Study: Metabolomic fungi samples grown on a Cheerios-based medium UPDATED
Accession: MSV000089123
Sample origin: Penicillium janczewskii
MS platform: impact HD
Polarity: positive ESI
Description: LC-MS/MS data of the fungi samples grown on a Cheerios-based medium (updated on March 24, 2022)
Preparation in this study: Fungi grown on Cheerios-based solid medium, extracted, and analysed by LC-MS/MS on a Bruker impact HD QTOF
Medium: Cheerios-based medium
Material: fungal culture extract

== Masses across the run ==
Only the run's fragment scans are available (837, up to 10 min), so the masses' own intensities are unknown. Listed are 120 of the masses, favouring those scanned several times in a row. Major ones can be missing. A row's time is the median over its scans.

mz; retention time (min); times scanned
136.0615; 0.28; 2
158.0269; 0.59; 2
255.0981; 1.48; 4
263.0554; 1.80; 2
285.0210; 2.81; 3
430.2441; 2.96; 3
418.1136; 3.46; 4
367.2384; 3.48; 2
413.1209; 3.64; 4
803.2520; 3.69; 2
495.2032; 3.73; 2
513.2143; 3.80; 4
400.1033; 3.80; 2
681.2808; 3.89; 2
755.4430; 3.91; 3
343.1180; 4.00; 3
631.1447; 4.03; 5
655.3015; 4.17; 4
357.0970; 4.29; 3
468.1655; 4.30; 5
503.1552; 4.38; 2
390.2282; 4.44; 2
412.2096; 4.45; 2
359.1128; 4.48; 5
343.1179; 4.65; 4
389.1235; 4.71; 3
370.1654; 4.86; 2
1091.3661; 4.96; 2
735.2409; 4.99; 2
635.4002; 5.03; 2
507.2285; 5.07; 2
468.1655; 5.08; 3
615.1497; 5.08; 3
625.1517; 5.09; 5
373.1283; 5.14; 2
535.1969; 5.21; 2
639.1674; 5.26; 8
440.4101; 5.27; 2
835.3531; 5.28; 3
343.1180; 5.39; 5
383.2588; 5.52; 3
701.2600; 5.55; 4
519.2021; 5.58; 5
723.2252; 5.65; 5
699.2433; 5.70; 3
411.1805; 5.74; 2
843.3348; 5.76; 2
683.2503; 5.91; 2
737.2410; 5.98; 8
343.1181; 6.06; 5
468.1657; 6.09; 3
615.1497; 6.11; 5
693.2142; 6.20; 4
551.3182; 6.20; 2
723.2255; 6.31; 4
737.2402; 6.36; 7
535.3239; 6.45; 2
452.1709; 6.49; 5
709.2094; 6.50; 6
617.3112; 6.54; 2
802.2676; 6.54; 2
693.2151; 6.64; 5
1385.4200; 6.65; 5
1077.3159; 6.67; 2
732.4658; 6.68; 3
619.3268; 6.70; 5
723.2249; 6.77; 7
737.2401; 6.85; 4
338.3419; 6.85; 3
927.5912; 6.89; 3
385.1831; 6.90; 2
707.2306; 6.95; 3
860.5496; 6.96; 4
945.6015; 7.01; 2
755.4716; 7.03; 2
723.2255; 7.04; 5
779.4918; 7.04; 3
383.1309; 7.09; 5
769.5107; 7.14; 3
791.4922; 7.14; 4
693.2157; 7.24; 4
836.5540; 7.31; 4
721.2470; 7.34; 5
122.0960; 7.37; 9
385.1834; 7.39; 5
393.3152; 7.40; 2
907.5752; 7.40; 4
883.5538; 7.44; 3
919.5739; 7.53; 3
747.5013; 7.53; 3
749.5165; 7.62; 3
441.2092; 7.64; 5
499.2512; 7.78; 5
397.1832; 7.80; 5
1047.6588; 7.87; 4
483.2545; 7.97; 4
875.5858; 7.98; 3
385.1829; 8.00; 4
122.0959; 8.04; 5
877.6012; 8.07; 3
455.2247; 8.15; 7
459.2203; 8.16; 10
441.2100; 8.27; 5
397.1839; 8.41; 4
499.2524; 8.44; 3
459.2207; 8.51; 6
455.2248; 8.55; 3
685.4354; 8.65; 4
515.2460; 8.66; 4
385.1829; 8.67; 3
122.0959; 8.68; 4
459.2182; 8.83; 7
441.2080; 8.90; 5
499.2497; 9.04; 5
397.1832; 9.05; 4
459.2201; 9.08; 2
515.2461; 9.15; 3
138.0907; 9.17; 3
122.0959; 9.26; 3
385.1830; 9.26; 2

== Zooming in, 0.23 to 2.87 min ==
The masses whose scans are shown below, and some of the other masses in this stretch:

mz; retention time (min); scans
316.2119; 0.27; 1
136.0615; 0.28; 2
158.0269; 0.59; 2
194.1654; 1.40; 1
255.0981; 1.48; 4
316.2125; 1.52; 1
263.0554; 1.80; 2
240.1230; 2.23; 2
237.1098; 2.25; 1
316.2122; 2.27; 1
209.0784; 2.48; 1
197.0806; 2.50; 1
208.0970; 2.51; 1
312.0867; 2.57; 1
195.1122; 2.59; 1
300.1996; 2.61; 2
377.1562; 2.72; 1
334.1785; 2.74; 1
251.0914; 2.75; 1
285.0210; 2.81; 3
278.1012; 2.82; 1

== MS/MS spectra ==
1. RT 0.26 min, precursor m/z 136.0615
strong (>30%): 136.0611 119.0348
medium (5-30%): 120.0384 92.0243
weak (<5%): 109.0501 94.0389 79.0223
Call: Putatively Adenine (C5H5N5, [M+H]+): n1cnc(N)c2nc[nH]c12.
Peak formulas, by exact mass: m/z 136.0611 precursor | m/z 119.0348 C5H3N4+ | m/z 109.0501 C4H5N4+ | m/z 94.0389 C4H4N3+ | m/z 92.0243 C4H2N3+

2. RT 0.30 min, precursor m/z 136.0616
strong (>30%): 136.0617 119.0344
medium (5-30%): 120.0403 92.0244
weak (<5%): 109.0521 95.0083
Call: Composition C5H6N5+; not identified further.
Peak formulas, by exact mass: m/z 136.0617 precursor | m/z 119.0344 C5H3N4+ | m/z 92.0244 C4H2N3+

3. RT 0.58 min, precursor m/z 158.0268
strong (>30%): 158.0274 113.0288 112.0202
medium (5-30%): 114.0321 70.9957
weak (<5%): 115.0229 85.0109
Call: Likely Cc1ncsc1CC(=O)O (C6H7NO2S, [M+H]+).
Peak formulas, by exact mass: m/z 158.0274 precursor | m/z 70.9957 C3H3S+
Structure candidates for C6H7NO2S [M+H]+, most likely first: Cc1ncsc1CC(=O)O: 74% | something else: 26%

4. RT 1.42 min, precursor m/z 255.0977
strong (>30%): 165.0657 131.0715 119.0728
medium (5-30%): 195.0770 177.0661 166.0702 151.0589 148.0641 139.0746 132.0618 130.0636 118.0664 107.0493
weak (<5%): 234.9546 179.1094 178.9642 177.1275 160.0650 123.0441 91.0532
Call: Losses from the precursor: C2H4O2 to 195.0770. Low-mass fragments fit 107.0493 C7H7O+.

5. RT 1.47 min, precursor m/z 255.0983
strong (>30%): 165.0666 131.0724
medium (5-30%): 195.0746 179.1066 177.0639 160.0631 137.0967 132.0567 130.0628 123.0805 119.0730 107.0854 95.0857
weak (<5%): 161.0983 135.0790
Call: Composition C11H15N2O5+; not identified further.

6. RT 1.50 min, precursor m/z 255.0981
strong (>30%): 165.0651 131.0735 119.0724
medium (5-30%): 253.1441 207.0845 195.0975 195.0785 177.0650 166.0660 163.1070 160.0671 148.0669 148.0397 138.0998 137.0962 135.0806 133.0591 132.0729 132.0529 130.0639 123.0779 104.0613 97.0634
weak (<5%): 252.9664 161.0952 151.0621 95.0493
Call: Composition C11H15N2O5+; not identified further.
Peak formulas, by exact mass: m/z 177.0650 C9H9N2O2+ | m/z 165.0651 C8H9N2O2+ | m/z 148.0397 C8H6NO2+ | m/z 137.0962 C9H13O+ | m/z 135.0806 C9H11O+ | m/z 131.0735 C9H9N+• | m/z 130.0639 C9H8N+ | m/z 119.0724 C8H9N+• | m/z 95.0493 C6H7O+

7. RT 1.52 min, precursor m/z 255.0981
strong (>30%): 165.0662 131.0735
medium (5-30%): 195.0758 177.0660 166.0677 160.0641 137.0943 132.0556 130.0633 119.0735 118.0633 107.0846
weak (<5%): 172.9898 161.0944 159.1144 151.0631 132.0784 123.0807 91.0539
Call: Composition C11H15N2O5+; not identified further.
Peak formulas, by exact mass: m/z 195.0758 C9H11N2O3+ | m/z 177.0660 C9H9N2O2+ | m/z 165.0662 C8H9N2O2+ | m/z 131.0735 C9H9N+• | m/z 123.0807 C8H11O+ | m/z 119.0735 C8H9N+• | m/z 107.0846 C8H11+

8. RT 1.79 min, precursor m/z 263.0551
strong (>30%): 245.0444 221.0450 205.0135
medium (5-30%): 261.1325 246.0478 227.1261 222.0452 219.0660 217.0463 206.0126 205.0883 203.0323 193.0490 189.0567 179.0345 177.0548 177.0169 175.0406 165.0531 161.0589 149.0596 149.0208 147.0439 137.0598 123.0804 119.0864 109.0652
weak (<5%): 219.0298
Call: Ion C13H11O6+, likely [M+H]+ of C13H10O6; structure open.
Peak formulas, by exact mass: m/z 245.0444 C13H9O5+ | m/z 221.0450 C11H9O5+ | m/z 193.0490 C10H9O4+ | m/z 179.0345 C9H7O4+ | m/z 177.0548 C10H9O3+ | m/z 161.0589 C10H9O2+ | m/z 149.0596 C9H9O2+ | m/z 147.0439 C9H7O2+
Structure candidates for C13H10O6 [M+H]+, most likely first: CC1=CC(=O)C(=Cc2c(O)cc(C)oc2=O)C(=O)O1: 17% | CC(=O)C=C(O)c1cc2c(=O)oc(C)cc2oc1=O: 4% | something else: 79%

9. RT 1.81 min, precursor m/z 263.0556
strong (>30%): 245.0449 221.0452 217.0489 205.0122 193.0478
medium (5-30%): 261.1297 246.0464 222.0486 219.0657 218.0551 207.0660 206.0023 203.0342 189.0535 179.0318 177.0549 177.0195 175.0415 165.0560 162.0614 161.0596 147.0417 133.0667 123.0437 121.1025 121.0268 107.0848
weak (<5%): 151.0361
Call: Losses from the precursor: H2O to 245.0449, C2H2O to 221.0452, CH2O2 to 217.0489, C2H4O2 to 203.0342. Low-mass fragments fit 107.0848 C8H11+.

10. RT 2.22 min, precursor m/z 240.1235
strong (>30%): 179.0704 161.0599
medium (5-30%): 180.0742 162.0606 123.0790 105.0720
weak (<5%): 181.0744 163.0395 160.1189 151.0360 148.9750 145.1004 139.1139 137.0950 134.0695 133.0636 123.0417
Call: Candidate ion formulas, none certain: C12H18NO4+ 0.57. Assuming C12H18NO4+: peaks explained: 179.0704 C10H11O3+, 161.0599 C10H9O2+, 133.0636 C9H9O+.

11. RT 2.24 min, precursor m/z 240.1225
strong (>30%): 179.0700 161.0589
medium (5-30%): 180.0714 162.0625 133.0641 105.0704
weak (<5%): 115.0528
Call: Best ion formula, uncertain: C12H18NO4+.
Peak formulas, by exact mass: m/z 179.0700 C10H11O3+ | m/z 161.0589 C10H9O2+ | m/z 133.0641 C9H9O+ | m/z 105.0704 C8H9+

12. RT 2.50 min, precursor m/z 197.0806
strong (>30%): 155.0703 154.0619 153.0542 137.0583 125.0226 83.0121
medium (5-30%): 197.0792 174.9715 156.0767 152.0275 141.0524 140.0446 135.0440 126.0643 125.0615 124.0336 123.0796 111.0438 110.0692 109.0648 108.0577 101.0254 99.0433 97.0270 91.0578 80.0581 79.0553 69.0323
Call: Ion C10H13O4+, likely [M+H]+ of C10H12O4; structure open.
Peak formulas, by exact mass: m/z 197.0792 precursor | m/z 155.0703 C8H11O3+ | m/z 154.0619 C8H10O3+• | m/z 153.0542 C8H9O3+ | m/z 135.0440 C8H7O2+ | m/z 125.0226 C6H5O3+ | m/z 123.0796 C8H11O+ | m/z 111.0438 C6H7O2+ | m/z 109.0648 C7H9O+ | m/z 99.0433 C5H7O2+ | m/z 83.0121 C4H3O2+
Structure candidates for C10H12O4 [M+H]+, most likely first: CC(=O)C(C)c1cc(O)c(C)c(=O)o1 (in silico): 12% | something else: 88%

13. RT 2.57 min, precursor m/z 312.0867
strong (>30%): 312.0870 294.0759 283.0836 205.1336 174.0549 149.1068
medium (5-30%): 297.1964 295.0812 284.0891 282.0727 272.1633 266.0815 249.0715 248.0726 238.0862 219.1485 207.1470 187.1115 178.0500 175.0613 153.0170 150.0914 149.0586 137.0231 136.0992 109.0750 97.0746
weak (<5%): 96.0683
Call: Best ion formula, uncertain: C17H14NO5+.
Peak formulas, by exact mass: m/z 312.0870 precursor | m/z 294.0759 C17H12NO4+ | m/z 283.0836 C16H13NO4+• | m/z 266.0815 C16H12NO3+ | m/z 238.0862 C15H12NO2+ | m/z 178.0500 C9H8NO3+ | m/z 174.0549 C10H8NO2+ | m/z 153.0170 C7H5O4+ | m/z 149.0586 C9H9O2+ | m/z 137.0231 C7H5O3+

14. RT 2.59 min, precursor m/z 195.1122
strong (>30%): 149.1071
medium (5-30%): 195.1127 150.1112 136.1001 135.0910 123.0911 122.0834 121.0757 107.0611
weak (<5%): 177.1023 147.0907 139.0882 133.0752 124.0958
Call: Ion C10H15N2O2+, likely [M+H]+ of C10H14N2O2; structure open.
Peak formulas, by exact mass: m/z 195.1127 precursor | m/z 149.1071 C9H13N2+ | m/z 135.0910 C8H11N2+ | m/z 123.0911 C7H11N2+ | m/z 122.0834 C7H10N2+• | m/z 121.0757 C7H9N2+ | m/z 107.0611 C6H7N2+
Structure candidates for C10H14N2O2 [M+H]+, most likely first: 4-(5,6-dimethylpyrazin-2-yl)butanoic acid, Cc1ncc(CCCC(=O)O)nc1C: 10% | Cc1cnc(C)c(CCCC(=O)O)n1 (in silico): 7% | Cc1cnc(CCCC(=O)O)c(C)n1 (in silico): 4% | something else: 79%

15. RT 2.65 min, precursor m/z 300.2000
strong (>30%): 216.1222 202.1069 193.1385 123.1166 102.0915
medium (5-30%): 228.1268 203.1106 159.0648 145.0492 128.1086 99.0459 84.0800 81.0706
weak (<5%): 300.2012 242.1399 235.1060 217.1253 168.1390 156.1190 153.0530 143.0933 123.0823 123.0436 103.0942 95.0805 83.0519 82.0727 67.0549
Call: Probably not a sample metabolite as such: magnesium adduct ion, MgC12H31NO4Na+.

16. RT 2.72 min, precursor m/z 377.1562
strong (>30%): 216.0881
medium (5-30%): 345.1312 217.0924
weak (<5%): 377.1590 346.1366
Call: Ion C16H21N6O5+, likely [M+H]+ of C16H20N6O5; structure open.
Peak formulas, by exact mass: m/z 377.1590 precursor | m/z 345.1312 C15H17N6O4+ | m/z 216.0881 C10H10N5O+
Structure candidates for C16H20N6O5 [M+H]+, most likely first: COC(=O)NC(CCc1c(C)nc2n(C)c3nc[nH]c3c(=O)n12)C(=O)OC: 48% | something else: 52%

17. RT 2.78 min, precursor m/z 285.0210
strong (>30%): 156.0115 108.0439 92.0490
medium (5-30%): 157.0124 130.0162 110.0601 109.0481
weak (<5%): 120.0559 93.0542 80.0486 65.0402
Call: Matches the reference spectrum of Sulfachloropyridazine. Formula C10H9ClN4O2S, ion [M+H]+, structure Nc1ccc(S(=O)(=O)Nc2ccc(Cl)nn2)cc1.
Peak formulas, by exact mass: m/z 156.0115 C6H6NO2S+ (*S(=O)(=O)c1ccc(N)cc1) | m/z 130.0162 C4H5ClN3+ (*Nc1ccc(Cl)nn1) | m/z 120.0559 C6H6N3+ | m/z 110.0601 C6H8NO+ | m/z 108.0439 C6H6NO+ | m/z 92.0490 C6H6N+ (*c1ccc(N)cc1) | m/z 80.0486 C5H6N+

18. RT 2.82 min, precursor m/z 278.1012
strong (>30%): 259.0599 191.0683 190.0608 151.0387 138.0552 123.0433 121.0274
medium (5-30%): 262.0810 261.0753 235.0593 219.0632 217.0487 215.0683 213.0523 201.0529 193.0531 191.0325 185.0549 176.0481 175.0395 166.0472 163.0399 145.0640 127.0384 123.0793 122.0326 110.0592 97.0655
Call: Best ion formula, uncertain: C14H16NO5+. This scan alone may not settle the call.

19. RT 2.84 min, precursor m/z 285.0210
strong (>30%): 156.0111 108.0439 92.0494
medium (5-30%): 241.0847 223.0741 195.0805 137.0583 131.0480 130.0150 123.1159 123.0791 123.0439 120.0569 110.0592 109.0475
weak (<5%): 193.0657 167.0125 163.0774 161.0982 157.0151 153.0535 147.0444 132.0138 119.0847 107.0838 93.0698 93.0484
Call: [M+H]+ of C10H9ClN4O2S. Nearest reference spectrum Sulfachloropyridazine, S(=O)(=O)(Nc1ccc(Cl)nn1)c1ccc(N)cc1; the fit is partial, so an isomer is as likely.
Peak formulas, by exact mass: m/z 156.0111 C6H6NO2S+ | m/z 110.0592 C6H8NO+ | m/z 108.0439 C6H6NO+ | m/z 92.0494 C6H6N+

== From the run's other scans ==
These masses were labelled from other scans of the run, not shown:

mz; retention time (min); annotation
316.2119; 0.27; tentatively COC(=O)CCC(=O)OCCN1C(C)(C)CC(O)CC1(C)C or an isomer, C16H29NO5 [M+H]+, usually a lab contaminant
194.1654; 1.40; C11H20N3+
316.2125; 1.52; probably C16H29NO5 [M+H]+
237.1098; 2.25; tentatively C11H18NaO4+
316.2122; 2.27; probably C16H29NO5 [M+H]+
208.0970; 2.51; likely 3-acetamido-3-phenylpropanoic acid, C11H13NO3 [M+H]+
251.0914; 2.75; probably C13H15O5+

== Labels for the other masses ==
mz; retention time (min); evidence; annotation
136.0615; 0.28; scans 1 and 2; putatively Adenine, C5H5N5 [M+H]+
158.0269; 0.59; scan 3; likely Cc1ncsc1CC(=O)O, C6H7NO2S [M+H]+
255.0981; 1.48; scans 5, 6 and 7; probably C11H15N2O5+
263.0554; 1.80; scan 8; probably C13H10O6 [M+H]+
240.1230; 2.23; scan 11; tentatively C12H18NO4+
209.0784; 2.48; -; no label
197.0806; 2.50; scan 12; probably C10H12O4 [M+H]+
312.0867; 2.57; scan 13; tentatively C17H14NO5+
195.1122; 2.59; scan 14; probably C10H14N2O2 [M+H]+
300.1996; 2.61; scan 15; probably a magnesium adduct ion
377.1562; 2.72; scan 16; probably C16H20N6O5 [M+H]+
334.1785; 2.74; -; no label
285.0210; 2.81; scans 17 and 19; putatively Sulfachloropyridazine, C10H9ClN4O2S [M+H]+, often an added standard
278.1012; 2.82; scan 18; tentatively C14H16NO5+